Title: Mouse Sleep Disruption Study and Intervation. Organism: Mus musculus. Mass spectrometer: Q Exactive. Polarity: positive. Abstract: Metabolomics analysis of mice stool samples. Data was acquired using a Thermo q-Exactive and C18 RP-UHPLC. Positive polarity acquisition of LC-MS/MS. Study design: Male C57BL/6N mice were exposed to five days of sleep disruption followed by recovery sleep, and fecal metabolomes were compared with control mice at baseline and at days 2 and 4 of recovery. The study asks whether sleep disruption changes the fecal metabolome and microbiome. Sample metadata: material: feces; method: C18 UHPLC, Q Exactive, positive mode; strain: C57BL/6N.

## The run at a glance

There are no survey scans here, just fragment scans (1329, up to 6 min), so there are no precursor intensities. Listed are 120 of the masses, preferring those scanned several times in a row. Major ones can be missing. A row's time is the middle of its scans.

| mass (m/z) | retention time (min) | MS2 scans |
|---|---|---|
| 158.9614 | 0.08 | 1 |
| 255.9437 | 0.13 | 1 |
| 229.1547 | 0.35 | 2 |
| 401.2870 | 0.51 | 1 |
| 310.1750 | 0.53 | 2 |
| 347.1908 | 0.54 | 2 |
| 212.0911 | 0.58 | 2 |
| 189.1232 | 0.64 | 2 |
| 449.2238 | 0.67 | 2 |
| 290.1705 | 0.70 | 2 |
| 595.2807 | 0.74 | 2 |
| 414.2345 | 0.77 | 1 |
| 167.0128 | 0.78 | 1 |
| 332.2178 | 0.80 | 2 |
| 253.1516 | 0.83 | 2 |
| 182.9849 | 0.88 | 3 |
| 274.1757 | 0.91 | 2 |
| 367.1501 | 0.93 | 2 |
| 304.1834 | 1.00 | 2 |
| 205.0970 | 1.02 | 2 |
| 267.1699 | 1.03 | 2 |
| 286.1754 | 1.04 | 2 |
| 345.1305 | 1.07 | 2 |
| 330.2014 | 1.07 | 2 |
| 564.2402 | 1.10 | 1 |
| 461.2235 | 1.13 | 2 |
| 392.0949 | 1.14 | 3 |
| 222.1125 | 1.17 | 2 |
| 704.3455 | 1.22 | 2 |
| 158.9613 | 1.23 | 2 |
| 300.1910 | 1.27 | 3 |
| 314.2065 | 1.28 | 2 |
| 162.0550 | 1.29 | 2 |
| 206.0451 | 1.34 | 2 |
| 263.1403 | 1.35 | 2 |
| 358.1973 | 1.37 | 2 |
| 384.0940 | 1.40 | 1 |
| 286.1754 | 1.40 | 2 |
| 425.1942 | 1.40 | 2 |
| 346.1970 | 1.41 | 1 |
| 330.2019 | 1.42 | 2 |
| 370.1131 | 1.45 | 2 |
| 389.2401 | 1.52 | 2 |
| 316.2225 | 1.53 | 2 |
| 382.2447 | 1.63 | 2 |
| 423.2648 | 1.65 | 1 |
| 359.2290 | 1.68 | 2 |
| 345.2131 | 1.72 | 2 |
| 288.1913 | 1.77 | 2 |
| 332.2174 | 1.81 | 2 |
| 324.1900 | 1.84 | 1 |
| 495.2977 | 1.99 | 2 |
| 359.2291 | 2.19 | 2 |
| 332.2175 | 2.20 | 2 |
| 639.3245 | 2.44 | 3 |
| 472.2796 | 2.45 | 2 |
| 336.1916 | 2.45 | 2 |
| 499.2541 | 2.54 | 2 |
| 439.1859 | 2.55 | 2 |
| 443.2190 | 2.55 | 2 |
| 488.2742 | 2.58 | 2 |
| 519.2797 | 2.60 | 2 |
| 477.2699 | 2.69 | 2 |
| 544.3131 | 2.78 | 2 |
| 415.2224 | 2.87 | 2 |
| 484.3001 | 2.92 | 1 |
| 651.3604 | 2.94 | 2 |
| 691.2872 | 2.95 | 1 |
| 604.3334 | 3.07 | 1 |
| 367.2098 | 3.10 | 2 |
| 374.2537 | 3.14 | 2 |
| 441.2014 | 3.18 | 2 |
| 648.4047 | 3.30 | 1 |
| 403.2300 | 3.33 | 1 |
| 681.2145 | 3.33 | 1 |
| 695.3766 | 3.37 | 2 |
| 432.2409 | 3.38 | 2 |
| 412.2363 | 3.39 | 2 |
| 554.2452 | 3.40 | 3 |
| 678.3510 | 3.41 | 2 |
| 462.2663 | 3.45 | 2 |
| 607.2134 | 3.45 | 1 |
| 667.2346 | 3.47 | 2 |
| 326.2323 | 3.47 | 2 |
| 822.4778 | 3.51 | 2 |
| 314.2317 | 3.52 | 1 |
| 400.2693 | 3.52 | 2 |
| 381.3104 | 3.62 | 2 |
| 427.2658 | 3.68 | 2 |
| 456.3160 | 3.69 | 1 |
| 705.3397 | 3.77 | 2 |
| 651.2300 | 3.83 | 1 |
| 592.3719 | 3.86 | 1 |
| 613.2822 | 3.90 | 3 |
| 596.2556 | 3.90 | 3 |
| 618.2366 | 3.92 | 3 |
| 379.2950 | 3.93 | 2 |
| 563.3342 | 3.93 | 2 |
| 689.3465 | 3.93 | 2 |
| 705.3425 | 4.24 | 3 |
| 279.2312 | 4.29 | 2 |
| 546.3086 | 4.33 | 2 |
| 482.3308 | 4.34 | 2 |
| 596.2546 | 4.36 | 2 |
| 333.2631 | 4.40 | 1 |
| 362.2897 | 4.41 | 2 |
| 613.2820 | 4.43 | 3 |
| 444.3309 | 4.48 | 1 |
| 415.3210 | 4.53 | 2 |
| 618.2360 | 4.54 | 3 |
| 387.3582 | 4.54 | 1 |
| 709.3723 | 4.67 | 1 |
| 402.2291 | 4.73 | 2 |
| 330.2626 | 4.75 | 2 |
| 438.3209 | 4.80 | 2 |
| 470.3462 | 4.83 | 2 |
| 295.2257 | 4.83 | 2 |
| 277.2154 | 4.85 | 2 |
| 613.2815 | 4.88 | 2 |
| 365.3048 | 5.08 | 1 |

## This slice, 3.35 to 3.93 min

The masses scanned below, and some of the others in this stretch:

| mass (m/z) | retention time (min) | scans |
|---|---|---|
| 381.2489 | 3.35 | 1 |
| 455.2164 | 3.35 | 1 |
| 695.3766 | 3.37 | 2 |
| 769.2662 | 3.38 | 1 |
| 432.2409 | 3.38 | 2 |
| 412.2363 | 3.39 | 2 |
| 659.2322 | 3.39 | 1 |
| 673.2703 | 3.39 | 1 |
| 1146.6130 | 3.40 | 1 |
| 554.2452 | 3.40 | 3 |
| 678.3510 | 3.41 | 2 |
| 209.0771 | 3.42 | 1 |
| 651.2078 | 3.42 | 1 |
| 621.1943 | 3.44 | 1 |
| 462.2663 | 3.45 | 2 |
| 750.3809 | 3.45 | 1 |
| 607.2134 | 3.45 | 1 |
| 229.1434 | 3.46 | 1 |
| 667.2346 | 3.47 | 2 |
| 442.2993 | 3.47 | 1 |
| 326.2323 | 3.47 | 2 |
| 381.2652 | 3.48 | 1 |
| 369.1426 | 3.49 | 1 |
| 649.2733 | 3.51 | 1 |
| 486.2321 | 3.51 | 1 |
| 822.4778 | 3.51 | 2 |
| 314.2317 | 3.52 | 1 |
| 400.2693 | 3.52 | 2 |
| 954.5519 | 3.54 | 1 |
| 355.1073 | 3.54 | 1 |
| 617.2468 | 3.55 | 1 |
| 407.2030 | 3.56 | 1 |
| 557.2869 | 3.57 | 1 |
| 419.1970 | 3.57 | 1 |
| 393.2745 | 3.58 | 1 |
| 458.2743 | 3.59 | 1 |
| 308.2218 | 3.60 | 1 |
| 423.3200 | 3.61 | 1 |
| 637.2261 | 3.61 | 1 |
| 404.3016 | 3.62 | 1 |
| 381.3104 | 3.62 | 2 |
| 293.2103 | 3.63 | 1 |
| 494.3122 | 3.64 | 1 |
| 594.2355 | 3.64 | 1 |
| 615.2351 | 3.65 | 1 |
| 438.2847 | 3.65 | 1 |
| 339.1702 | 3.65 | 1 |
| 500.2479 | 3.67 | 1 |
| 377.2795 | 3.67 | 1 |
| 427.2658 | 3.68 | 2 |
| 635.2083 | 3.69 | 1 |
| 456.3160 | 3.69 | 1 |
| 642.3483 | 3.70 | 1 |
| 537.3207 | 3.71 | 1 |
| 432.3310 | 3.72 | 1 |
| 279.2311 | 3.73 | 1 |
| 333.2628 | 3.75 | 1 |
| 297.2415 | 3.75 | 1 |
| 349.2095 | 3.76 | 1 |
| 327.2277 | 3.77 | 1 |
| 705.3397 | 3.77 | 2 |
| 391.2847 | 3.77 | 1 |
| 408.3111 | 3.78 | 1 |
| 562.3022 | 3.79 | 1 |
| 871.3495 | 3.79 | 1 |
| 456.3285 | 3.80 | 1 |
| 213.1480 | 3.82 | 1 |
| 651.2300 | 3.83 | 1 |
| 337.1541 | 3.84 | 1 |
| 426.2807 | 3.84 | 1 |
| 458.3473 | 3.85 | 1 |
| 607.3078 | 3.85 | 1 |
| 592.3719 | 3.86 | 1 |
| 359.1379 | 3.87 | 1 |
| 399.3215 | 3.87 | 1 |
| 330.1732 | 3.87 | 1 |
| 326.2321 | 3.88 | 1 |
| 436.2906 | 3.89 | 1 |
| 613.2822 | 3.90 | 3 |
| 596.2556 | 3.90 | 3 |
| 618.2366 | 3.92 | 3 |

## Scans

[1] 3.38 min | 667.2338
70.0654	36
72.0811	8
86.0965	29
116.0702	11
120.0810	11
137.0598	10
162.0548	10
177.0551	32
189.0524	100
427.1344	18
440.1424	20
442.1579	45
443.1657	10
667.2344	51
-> Small ions: 120.0810 C8H10N+, 116.0702 C5H10NO2+, 86.0965 C5H12N+, 72.0811 C4H10N+, 70.0654 C4H8N+. Commonly read as 86.0965 (leucine or isoleucine immonium), 70.0654 (proline immonium), though other structures fit.

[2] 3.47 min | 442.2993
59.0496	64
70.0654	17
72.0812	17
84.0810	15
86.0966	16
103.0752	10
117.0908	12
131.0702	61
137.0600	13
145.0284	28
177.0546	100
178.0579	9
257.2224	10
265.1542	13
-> Tentative composition C20H44NO9+.
Assigned peaks: 59.0496 = C3H7O+; 103.0752 = C5H11O2+; 117.0908 = C6H13O2+; 131.0702 = C6H11O3+; 137.0600 = C8H9O2+; 145.0284 = C9H5O2+; 177.0546 = C10H9O3+

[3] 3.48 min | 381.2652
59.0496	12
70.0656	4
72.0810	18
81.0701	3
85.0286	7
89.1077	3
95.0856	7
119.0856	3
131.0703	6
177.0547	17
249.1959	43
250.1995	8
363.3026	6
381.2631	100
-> Tentative composition C22H37O5+. A better scan would help confirm this.

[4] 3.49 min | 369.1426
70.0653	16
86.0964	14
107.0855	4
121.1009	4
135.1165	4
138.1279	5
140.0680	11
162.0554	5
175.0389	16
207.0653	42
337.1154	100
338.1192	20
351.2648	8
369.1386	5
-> Tentative composition C20H21N2O5+. A better scan would help confirm this.

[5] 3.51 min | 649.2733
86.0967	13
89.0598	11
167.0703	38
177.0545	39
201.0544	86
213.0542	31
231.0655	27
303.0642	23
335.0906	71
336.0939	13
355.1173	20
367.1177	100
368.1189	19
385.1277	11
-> C35H41N2O10+; most likely C35H40N2O10 as [M+H]+. No structure assigned.
Structure candidates for C35H40N2O10 [M+H]+, most likely first: COc1cc(C=CC(=O)NCCCCNC(=O)C=Cc2cc(OC)c3c(c2)C(CO)C(c2cc(OC)c(O)c(OC)c2)O3)ccc1O (in silico): 0.10; other: 0.90
Assigned peaks: 86.0967 = C5H12N+; 167.0703 = C9H11O3+; 177.0545 = C10H9O3+; 201.0544 = C12H9O3+; 213.0542 = C13H9O3+; 231.0655 = C13H11O4+; 303.0642 = C19H11O4+; 335.0906 = C20H15O5+; 355.1173 = C20H19O6+; 367.1177 = C21H19O6+; 385.1277 = C21H21O7+

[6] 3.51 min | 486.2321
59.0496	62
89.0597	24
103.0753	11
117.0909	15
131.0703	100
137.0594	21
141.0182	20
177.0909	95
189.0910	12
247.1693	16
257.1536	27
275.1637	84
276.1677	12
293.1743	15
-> Ranked ion formulas (unconfirmed): C23H36NO10+, score 0.56. If C23H36NO10+: assigned ions: 293.1743 C17H25O4+, 275.1637 C17H23O3+, 257.1536 C17H21O2+, 247.1693 C16H23O2+, 189.0910 C12H13O2+, 177.0909 C11H13O2+, 141.0182 C6H5O4+, 137.0594 C8H9O2+, 131.0703 C6H11O3+, 117.0909 C6H13O2+, 103.0753 C5H11O2+, 89.0597 C4H9O2+, 59.0496 C3H7O+.

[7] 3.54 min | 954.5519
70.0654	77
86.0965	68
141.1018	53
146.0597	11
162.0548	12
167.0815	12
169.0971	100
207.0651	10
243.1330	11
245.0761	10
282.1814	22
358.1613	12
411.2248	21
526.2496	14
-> Small ions: 86.0965 C5H12N+, 70.0654 C4H8N+. Commonly read as 86.0965 (leucine or isoleucine immonium), 70.0654 (proline immonium), though other structures fit.

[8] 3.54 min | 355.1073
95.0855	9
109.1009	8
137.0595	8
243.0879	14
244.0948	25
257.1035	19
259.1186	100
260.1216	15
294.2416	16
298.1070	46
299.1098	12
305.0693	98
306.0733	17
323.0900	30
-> C14H19N4O5S+; most likely C14H18N4O5S as [M+H]+. No structure assigned. A better scan would help confirm this.
Assigned peaks: 95.0855 = C7H11+; 109.1009 = C8H13+; 137.0595 = C8H9O2+; 243.0879 = C12H11N4O2+; 244.0948 = C12H12N4O2+•; 257.1035 = C13H13N4O2+; 259.1186 = C13H15N4O2+ (CH4O3S lost); 305.0693 = C13H13N4O3S+

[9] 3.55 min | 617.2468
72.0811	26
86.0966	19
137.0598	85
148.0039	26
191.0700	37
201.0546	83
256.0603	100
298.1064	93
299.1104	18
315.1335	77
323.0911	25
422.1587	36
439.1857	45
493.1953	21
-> C34H37N2O9+; most likely C34H36N2O9 as [M+H]+. No structure assigned. A better scan would help confirm this.
Assigned peaks: 72.0811 = C4H10N+; 86.0966 = C5H12N+; 137.0598 = C8H9O2+; 191.0700 = C11H11O3+; 201.0546 = C12H9O3+; 256.0603 = C14H10NO4+; 298.1064 = C17H16NO4+; 315.1335 = C17H19N2O4+; 323.0911 = C19H15O5+; 422.1587 = C24H24NO6+; 439.1857 = C24H27N2O6+; 493.1953 = C27H29N2O7+

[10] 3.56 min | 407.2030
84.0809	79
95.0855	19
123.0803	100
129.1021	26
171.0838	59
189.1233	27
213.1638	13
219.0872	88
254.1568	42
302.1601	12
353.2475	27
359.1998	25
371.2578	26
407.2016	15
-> C18H35N2O4S2+; most likely C18H34N2O4S2 as [M+H]+. No structure assigned.
Assigned peaks: 84.0809 = C5H10N+; 95.0855 = C7H11+; 123.0803 = C8H11O+; 129.1021 = C6H13N2O+; 171.0838 = C9H15OS+; 189.1233 = C8H17N2O3+; 213.1638 = C16H21+; 219.0872 = C10H19OS2+; 254.1568 = C14H24NOS+; 302.1601 = C15H28NOS2+; 359.1998 = C17H31N2O4S+ (CH4S lost); 407.2016 = C18H35N2O4S2+ (precursor)

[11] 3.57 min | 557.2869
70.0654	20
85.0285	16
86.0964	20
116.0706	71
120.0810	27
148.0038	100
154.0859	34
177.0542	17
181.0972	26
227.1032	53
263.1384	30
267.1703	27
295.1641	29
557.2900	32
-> C25H46N2NaO8S+; most likely C25H46N2O8S as [M+Na]+. No structure assigned. Another ion of the same compound would help confirm this.
Assigned peaks: 70.0654 = C4H8N+; 85.0285 = C4H5O2+; 86.0964 = C5H12N+; 116.0706 = C5H10NO2+; 120.0810 = C8H10N+; 154.0859 = C8H12NO2+; 177.0542 = C10H9O3+; 181.0972 = C9H13N2O2+; 263.1384 = C14H19N2O3+; 557.2900 = C25H46N2NaO8S+ (precursor)

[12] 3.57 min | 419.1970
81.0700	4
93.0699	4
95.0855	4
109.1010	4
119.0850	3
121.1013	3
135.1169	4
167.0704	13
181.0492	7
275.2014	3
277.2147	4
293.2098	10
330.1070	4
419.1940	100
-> Small ions: 135.1169 C10H15+, 121.1013 C9H13+, 119.0850 C9H11+, 109.1010 C8H13+, 95.0855 C7H11+, 93.0699 C7H9+, 81.0700 C6H9+.

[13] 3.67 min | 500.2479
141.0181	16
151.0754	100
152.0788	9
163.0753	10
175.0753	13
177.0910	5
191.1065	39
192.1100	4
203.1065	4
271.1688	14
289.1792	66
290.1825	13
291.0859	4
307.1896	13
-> C24H38NO10+; most likely C24H34O10 as [M+NH4]+. No structure assigned.
Assigned peaks: 141.0181 = C6H5O4+; 151.0754 = C9H11O2+; 163.0753 = C10H11O2+; 175.0753 = C11H11O2+; 177.0910 = C11H13O2+; 191.1065 = C12H15O2+; 203.1065 = C13H15O2+; 271.1688 = C18H23O2+; 289.1792 = C18H25O3+; 307.1896 = C18H27O4+

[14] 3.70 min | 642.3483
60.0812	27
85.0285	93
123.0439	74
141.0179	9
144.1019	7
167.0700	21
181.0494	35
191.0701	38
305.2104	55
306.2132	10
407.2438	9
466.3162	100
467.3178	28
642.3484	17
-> C32H52NO12+; most likely C32H51NO12 as [M+H]+. No structure assigned.
Structure candidates for C32H51NO12 [M+H]+, most likely first: C[N+](C)(C)CC(CC(=O)[O-])OC(=O)CCCCCCCCCCCCc1cc(O)cc(OC2OC(C(=O)O)C(O)C(O)C2O)c1 (in silico): 0.20; other: 0.80
Assigned peaks: 60.0812 = C3H10N+; 85.0285 = C4H5O2+; 123.0439 = C7H7O2+; 141.0179 = C6H5O4+; 144.1019 = C7H14NO2+; 167.0700 = C9H11O3+; 181.0494 = C9H9O4+; 191.0701 = C11H11O3+; 305.2104 = C19H29O3+; 407.2438 = C23H35O6+; 466.3162 = C26H44NO6+; 642.3484 = C32H52NO12+ (precursor)

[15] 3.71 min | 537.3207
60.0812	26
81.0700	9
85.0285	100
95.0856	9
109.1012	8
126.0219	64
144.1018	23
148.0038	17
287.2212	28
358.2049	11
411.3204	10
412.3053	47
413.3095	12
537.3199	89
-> C25H49N2O8S+; most likely C25H48N2O8S as [M+H]+. No structure assigned. Class: Fatty Acyls.
Structure candidates for C25H48N2O8S [M+H]+, most likely first: C[N+](C)(C)CC(CC(=O)[O-])OC(=O)CCCCCCCCCCCCCCC(=O)NCCS(=O)(=O)O (in silico): 0.21; other: 0.79
Assigned peaks: 60.0812 = C3H10N+; 81.0700 = C6H9+; 85.0285 = C4H5O2+; 95.0856 = C7H11+; 109.1012 = C8H13+; 126.0219 = C2H8NO3S+; 144.1018 = C7H14NO2+; 287.2212 = C16H31O4+; 358.2049 = C18H32NO4S+; 411.3204 = C23H43N2O4+; 412.3053 = C23H42NO5+; 537.3199 = C25H49N2O8S+ (precursor)

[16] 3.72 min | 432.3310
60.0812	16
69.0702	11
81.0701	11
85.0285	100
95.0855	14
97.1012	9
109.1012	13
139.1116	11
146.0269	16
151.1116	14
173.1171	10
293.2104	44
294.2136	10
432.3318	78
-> Level 3: CAR 16:0;O2 | C23H45NO6 | [M+H]+.
Assigned peaks: 60.0812 = C3H10N+; 69.0702 = C5H9+; 81.0701 = C6H9+; 85.0285 = C4H5O2+; 95.0855 = C7H11+; 97.1012 = C7H13+; 109.1012 = C8H13+; 139.1116 = C9H15O+; 151.1116 = C10H15O+; 173.1171 = C9H17O3+; 432.3318 = C23H46NO6+ (precursor)

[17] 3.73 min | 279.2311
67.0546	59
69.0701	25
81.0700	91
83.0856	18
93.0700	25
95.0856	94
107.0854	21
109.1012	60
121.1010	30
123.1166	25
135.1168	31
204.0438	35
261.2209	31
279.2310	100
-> The ion is C18H31O2+. Class: Fatty Acyls.
Assigned peaks: 67.0546 = C5H7+; 69.0701 = C5H9+; 81.0700 = C6H9+; 83.0856 = C6H11+; 93.0700 = C7H9+; 95.0856 = C7H11+; 107.0854 = C8H11+; 109.1012 = C8H13+; 121.1010 = C9H13+; 123.1166 = C9H15+; 135.1168 = C10H15+; 261.2209 = C18H29O+ (H2O lost); 279.2310 = C18H31O2+ (precursor)

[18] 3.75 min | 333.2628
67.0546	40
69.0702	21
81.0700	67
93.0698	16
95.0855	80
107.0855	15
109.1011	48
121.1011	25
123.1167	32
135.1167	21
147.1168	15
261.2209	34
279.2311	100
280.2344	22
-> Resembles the [M+H]+ spectrum of 13,14-dihydro Prostaglandin F1-alpha (CCCCCC(O)CCC1C(O)CC(O)C1CCCCCCC(=O)O, m/z 359.2792); the precursor differs by -C2H2. That gives C18H36O5 ([M+H]+). Most simply C2H2 fewer, position undetermined. The link is tentative.
Assigned peaks: 67.0546 = C5H7+; 69.0702 = C5H9+; 81.0700 = C6H9+; 93.0698 = C7H9+; 95.0855 = C7H11+; 107.0855 = C8H11+; 109.1011 = C8H13+; 121.1011 = C9H13+; 123.1167 = C9H15+; 135.1167 = C10H15+; 147.1168 = C11H15+; 261.2209 = C18H29O+; 279.2311 = C18H31O2+ (3 H2O lost)

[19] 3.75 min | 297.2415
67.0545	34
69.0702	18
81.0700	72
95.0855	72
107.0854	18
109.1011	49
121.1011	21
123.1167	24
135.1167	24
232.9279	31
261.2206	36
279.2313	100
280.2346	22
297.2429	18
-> Elutes with scan 18, and the two masses fit one molecule, C18H36O5, as [M+H]+ there and [M+H-2H2O]+ here. So this ion is probably C18H33O3+.
Assigned peaks: 67.0545 = C5H7+; 69.0702 = C5H9+; 81.0700 = C6H9+; 95.0855 = C7H11+; 107.0854 = C8H11+; 109.1011 = C8H13+; 121.1011 = C9H13+; 123.1167 = C9H15+; 135.1167 = C10H15+; 261.2206 = C18H29O+ (2 H2O lost); 279.2313 = C18H31O2+ (H2O lost); 297.2429 = C18H33O3+ (precursor)

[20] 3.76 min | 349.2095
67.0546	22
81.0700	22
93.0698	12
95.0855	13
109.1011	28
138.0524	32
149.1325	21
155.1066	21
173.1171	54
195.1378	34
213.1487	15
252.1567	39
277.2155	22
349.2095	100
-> C17H30N2NaO4+; most likely C17H30N2O4 as [M+Na]+. No structure assigned. Another ion of the same compound would help confirm this.
Assigned peaks: 67.0546 = C5H7+; 81.0700 = C6H9+; 93.0698 = C7H9+; 95.0855 = C7H11+; 109.1011 = C8H13+; 138.0524 = C5H9NNaO2+; 149.1325 = C11H17+; 155.1066 = C9H15O2+; 173.1171 = C9H17O3+; 195.1378 = C12H19O2+; 213.1487 = C12H21O3+; 252.1567 = C12H23NNaO3+ (C5H7NO lost); 277.2155 = C16H30NaO2+ (CN2O2 lost); 349.2095 = C17H30N2NaO4+ (precursor)

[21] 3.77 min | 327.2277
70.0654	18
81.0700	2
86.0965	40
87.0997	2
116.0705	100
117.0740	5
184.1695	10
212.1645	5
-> Elutes with scan 20, and together they fit one molecule, C17H30N2O4, as [M+Na]+ there and [M+H]+ here. The ion is then C17H31N2O4+.
Assigned peaks: 70.0654 = C4H8N+; 86.0965 = C5H12N+; 116.0705 = C5H10NO2+; 184.1695 = C11H22NO+; 212.1645 = C12H22NO2+

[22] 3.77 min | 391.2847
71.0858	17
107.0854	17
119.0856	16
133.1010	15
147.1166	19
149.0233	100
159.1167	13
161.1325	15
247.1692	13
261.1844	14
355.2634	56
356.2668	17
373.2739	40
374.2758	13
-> The ion is C24H39O4+.
Assigned peaks: 71.0858 = C5H11+; 107.0854 = C8H11+; 119.0856 = C9H11+; 133.1010 = C10H13+; 147.1166 = C11H15+; 149.0233 = C8H5O3+; 159.1167 = C12H15+; 161.1325 = C12H17+; 247.1692 = C16H23O2+; 261.1844 = C17H25O2+; 355.2634 = C24H35O2+ (2 H2O lost); 373.2739 = C24H37O3+ (H2O lost)

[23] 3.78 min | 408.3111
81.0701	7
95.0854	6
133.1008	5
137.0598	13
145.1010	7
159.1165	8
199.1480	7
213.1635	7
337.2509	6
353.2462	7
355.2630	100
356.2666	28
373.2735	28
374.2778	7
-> [M+NH4]+ of C24H38O4; a weak lead is 7alpha-hydroxy-3-oxo-5beta-cholan-24-oate, CC(CCC(=O)O)C1CCC2C3C(O)CC4CC(=O)CCC4(C)C3CCC12C or something close to it. Class: Steroids and steroid derivatives.
Assigned peaks: 81.0701 = C6H9+; 95.0854 = C7H11+; 133.1008 = C10H13+; 137.0598 = C8H9O2+; 145.1010 = C11H13+; 159.1165 = C12H15+; 199.1480 = C15H19+; 213.1635 = C16H21+; 337.2509 = C24H33O+; 355.2630 = C24H35O2+ (2 H2O + NH3 lost); 373.2735 = C24H37O3+ (H2O + NH3 lost)

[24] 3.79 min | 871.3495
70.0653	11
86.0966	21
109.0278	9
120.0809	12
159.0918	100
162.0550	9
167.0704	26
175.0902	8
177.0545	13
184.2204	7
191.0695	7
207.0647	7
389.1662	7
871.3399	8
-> Tentative composition C47H52N4NaO11+. Another ion of the same compound would help confirm this.
Assigned peaks: 70.0653 = C4H8N+; 86.0966 = C5H12N+; 109.0278 = C6H5O2+; 120.0809 = C8H10N+; 159.0918 = C10H11N2+; 162.0550 = C9H8NO2+; 167.0704 = C9H11O3+; 177.0545 = C10H9O3+; 191.0695 = C11H11O3+

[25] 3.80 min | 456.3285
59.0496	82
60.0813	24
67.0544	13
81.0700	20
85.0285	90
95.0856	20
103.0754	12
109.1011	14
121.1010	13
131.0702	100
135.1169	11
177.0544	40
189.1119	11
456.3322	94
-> Lipid: CAR 18:2;O2 (C25H45NO6, [M+H]+).
Assigned peaks: 59.0496 = C3H7O+; 60.0813 = C3H10N+; 67.0544 = C5H7+; 81.0700 = C6H9+; 85.0285 = C4H5O2+; 95.0856 = C7H11+; 103.0754 = C5H11O2+; 109.1011 = C8H13+; 121.1010 = C9H13+; 131.0702 = C6H11O3+; 135.1169 = C10H15+; 177.0544 = C10H9O3+; 189.1119 = C9H17O4+; 456.3322 = C25H46NO6+ (precursor)

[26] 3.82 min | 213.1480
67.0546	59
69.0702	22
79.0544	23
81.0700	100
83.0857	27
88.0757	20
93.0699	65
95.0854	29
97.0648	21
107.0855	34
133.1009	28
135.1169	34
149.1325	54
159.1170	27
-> The ion is C12H21O3+.
Assigned peaks: 67.0546 = C5H7+; 69.0702 = C5H9+; 79.0544 = C6H7+; 81.0700 = C6H9+; 83.0857 = C6H11+; 93.0699 = C7H9+; 95.0854 = C7H11+; 97.0648 = C6H9O+; 107.0855 = C8H11+; 133.1009 = C10H13+; 135.1169 = C10H15+ (C2H6O3 lost); 149.1325 = C11H17+ (CH2O2 + H2O lost); 159.1170 = C12H15+ (3 H2O lost)

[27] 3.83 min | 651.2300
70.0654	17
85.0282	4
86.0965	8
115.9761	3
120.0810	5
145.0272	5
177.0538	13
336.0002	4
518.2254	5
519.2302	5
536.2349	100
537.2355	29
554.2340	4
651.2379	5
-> Small ions: 86.0965 C5H12N+, 70.0654 C4H8N+. Commonly read as 70.0654 (proline immonium), though other structures fit.

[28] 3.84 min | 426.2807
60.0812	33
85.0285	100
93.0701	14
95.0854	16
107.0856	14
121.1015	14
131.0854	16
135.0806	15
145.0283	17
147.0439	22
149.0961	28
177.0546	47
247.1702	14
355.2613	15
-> Probably CAR 16:3;O2, C23H39NO6, as [M+H]+.
Assigned peaks: 60.0812 = C3H10N+; 85.0285 = C4H5O2+; 93.0701 = C7H9+; 95.0854 = C7H11+; 107.0856 = C8H11+; 121.1015 = C9H13+; 131.0854 = C10H11+; 135.0806 = C9H11O+; 145.0283 = C9H5O2+; 147.0439 = C9H7O2+; 149.0961 = C10H13O+; 177.0546 = C10H9O3+; 247.1702 = C16H23O2+

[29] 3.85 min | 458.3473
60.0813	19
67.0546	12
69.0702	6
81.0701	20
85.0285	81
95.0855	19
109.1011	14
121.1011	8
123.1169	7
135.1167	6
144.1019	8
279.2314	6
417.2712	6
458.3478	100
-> Fragments are those of a acylcarnitine. Mass fits CAR 18:1;O2, C25H47NO6, as [M+H]+.
Assigned peaks: 60.0813 = C3H10N+; 67.0546 = C5H7+; 69.0702 = C5H9+; 81.0701 = C6H9+; 85.0285 = C4H5O2+; 95.0855 = C7H11+; 109.1011 = C8H13+; 121.1011 = C9H13+; 123.1169 = C9H15+; 135.1167 = C10H15+; 144.1019 = C7H14NO2+; 279.2314 = C18H31O2+; 458.3478 = C25H48NO6+ (precursor)

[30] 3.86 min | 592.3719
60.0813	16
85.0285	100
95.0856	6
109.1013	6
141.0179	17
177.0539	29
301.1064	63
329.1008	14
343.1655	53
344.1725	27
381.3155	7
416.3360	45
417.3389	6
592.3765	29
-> Small ions: 109.1013 C8H13+, 95.0856 C7H11+, 85.0285 C4H5O2+, 60.0813 C3H10N+. Commonly read as 85.0285 (the acylcarnitine marker), though other structures fit.

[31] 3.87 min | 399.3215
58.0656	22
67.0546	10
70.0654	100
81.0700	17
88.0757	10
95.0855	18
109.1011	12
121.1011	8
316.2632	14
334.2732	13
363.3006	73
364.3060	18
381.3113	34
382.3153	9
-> The ion is C22H43N2O4+.
Assigned peaks: 58.0656 = C3H8N+; 67.0546 = C5H7+; 70.0654 = C4H8N+; 81.0700 = C6H9+; 88.0757 = C4H10NO+; 95.0855 = C7H11+; 109.1011 = C8H13+; 121.1011 = C9H13+; 316.2632 = C21H34NO+; 334.2732 = C21H36NO2+; 363.3006 = C22H39N2O2+ (2 H2O lost); 381.3113 = C22H41N2O3+ (H2O lost)

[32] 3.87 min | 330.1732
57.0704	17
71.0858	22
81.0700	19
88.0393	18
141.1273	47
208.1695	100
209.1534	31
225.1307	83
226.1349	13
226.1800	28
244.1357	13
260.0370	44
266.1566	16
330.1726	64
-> The ion is C16H28NO4S+. Class: Carboxylic acids and derivatives.
Assigned peaks: 57.0704 = C4H9+; 71.0858 = C5H11+; 81.0700 = C6H9+; 88.0393 = C3H6NO2+; 141.1273 = C9H17O+; 208.1695 = C13H22NO+; 209.1534 = C13H21O2+; 225.1307 = C13H21OS+; 226.1800 = C13H24NO2+; 244.1357 = C12H22NO2S+ (C4H6O2 lost); 266.1566 = C15H24NOS+ (CH2O2 + H2O lost); 330.1726 = C16H28NO4S+ (precursor)

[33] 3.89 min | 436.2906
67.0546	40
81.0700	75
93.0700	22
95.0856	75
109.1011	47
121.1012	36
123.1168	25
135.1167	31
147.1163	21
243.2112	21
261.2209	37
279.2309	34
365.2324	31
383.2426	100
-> C21H42NO8+; most likely C21H38O8 as [M+NH4]+. No structure assigned.
Assigned peaks: 67.0546 = C5H7+; 81.0700 = C6H9+; 93.0700 = C7H9+; 95.0856 = C7H11+; 109.1011 = C8H13+; 121.1012 = C9H13+; 123.1168 = C9H15+; 135.1167 = C10H15+; 147.1163 = C11H15+; 243.2112 = C18H27+; 261.2209 = C18H29O+; 279.2309 = C18H31O2+; 365.2324 = C21H33O5+; 383.2426 = C21H35O6+ (2 H2O + NH3 lost)

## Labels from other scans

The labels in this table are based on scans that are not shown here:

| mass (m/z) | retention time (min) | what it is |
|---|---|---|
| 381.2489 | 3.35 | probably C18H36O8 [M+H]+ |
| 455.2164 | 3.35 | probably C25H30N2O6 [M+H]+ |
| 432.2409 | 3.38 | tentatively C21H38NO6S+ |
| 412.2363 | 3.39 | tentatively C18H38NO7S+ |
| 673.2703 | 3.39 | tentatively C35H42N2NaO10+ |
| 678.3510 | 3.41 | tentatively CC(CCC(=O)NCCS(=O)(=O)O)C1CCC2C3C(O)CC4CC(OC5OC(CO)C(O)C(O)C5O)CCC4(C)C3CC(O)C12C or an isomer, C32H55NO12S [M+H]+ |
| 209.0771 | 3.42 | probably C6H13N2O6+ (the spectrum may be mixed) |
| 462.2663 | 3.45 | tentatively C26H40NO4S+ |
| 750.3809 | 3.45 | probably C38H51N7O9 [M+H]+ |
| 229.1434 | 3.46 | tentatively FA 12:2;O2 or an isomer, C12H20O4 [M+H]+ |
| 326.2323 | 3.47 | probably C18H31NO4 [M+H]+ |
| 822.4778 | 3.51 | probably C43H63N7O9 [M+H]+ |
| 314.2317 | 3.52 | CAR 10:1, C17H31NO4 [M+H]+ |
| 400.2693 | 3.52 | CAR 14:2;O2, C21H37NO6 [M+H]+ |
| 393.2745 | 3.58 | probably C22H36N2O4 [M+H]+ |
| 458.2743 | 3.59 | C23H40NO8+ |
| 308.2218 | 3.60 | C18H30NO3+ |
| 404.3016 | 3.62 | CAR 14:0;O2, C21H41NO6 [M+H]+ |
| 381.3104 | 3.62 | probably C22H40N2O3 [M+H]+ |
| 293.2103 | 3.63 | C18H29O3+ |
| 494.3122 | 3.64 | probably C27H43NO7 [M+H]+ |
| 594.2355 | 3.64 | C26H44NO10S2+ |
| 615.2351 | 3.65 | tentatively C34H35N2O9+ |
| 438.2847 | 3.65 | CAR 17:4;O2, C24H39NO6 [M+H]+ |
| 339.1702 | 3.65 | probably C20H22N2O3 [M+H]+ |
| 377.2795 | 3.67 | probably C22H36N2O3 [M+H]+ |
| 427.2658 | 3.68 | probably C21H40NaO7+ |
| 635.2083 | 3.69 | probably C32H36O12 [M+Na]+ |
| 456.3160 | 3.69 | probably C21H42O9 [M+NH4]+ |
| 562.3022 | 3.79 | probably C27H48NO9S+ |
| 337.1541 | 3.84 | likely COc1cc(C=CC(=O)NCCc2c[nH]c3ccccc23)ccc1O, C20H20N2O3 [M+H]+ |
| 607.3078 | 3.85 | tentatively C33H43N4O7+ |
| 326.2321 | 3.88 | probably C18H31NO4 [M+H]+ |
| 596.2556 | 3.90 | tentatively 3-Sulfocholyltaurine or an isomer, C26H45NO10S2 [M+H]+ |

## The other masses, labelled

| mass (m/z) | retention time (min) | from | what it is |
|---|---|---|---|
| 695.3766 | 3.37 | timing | probably [M+NH4]+ of the molecule that gives 678.3510 (C32H55NO12S) |
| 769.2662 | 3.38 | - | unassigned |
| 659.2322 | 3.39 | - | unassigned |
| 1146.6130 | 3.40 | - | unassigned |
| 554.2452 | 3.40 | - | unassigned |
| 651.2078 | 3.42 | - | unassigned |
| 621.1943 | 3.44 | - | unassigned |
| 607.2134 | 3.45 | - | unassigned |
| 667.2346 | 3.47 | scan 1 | unassigned |
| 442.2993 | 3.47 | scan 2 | tentatively C20H44NO9+ |
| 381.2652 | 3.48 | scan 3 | tentatively C22H37O5+ |
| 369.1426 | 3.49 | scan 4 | tentatively C20H21N2O5+ |
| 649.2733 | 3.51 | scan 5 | probably C35H40N2O10 [M+H]+ |
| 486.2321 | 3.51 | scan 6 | unassigned |
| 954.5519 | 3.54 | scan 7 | unassigned |
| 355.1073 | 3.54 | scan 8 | probably C14H18N4O5S [M+H]+ |
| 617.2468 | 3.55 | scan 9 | probably C34H36N2O9 [M+H]+ |
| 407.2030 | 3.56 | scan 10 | probably C18H34N2O4S2 [M+H]+ |
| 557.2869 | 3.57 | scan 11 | probably C25H46N2O8S [M+Na]+ |
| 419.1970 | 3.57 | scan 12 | unassigned |
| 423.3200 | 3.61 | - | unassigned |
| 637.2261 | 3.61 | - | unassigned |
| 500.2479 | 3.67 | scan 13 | probably C24H34O10 [M+NH4]+ |
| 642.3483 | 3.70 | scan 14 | probably C32H51NO12 [M+H]+ |
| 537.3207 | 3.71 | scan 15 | probably C25H48N2O8S [M+H]+ |
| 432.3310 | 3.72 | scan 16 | CAR 16:0;O2, C23H45NO6 [M+H]+ |
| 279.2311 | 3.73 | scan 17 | C18H31O2+ |
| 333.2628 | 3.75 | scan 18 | probably C18H36O5 [M+H]+ |
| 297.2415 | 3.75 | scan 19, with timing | probably [M+H-2H2O]+ of the molecule that gives 333.2628 (C18H36O5) |
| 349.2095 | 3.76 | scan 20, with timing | probably [M+Na]+ of the molecule that gives 327.2277 (C17H30N2O4) |
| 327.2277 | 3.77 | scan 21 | probably C17H30N2O4 [M+H]+ |
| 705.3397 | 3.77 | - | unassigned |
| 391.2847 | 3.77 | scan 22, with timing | probably [M+H]+ of the molecule that gives 408.3111 (tentatively 7alpha-hydroxy-3-oxo-5beta-cholan-24-oate or an isomer) |
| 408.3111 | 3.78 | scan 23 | tentatively 7alpha-hydroxy-3-oxo-5beta-cholan-24-oate or an isomer, C24H38O4 [M+NH4]+ |
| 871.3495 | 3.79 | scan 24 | tentatively C47H52N4NaO11+ |
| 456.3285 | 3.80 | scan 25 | CAR 18:2;O2, C25H45NO6 [M+H]+ |
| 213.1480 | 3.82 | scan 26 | C12H21O3+ |
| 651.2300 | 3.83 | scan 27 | unassigned |
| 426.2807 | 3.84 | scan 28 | likely CAR 16:3;O2, C23H39NO6 [M+H]+ |
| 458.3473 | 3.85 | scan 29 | CAR 18:1;O2, C25H47NO6 [M+H]+ |
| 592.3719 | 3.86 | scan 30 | unassigned |
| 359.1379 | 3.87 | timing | probably [M+Na]+ of the molecule that gives 337.1541 (likely COc1cc(C=CC(=O)NCCc2c[nH]c3ccccc23)ccc1O) |
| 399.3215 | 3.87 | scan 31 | C22H43N2O4+ |
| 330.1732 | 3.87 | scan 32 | C16H28NO4S+ |
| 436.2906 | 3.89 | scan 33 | probably C21H38O8 [M+NH4]+ |
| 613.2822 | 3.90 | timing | probably [M+NH4]+ of the molecule that gives 596.2556 (tentatively 3-Sulfocholyltaurine or an isomer) |
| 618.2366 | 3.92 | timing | probably [M+Na]+ of the molecule that gives 596.2556 (tentatively 3-Sulfocholyltaurine or an isomer) |

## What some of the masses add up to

- At 3.41 min, 2 masses probably come from one molecule, tentatively CC(CCC(=O)NCCS(=O)(=O)O)C1CCC2C3C(O)CC4CC(OC5OC(CO)C(O)C(O)C5O)CCC4(C)C3CC(O)C12C or an isomer (C32H55NO12S): 678.3510 [M+H]+ and 695.3766 [M+NH4]+.
- At 3.75 min, 2 masses probably come from one molecule, C18H36O5: 333.2628 [M+H]+ and 297.2415 [M+H-2H2O]+.
- At 3.77 min, 2 masses probably come from one molecule, C17H30N2O4: 327.2277 [M+H]+ and 349.2095 [M+Na]+.
- At 3.78 min, 2 masses probably come from one molecule, tentatively 7alpha-hydroxy-3-oxo-5beta-cholan-24-oate or an isomer (C24H38O4): 408.3111 [M+NH4]+ and 391.2847 [M+H]+.
- At 3.84 min, 2 masses probably come from one molecule, likely COc1cc(C=CC(=O)NCCc2c[nH]c3ccccc23)ccc1O (C20H20N2O3): 337.1541 [M+H]+ and 359.1379 [M+Na]+.
- At 3.90 min, 3 masses probably come from one molecule, tentatively 3-Sulfocholyltaurine or an isomer (C26H45NO10S2): 596.2556 [M+H]+, 618.2366 [M+Na]+ and 613.2822 [M+NH4]+.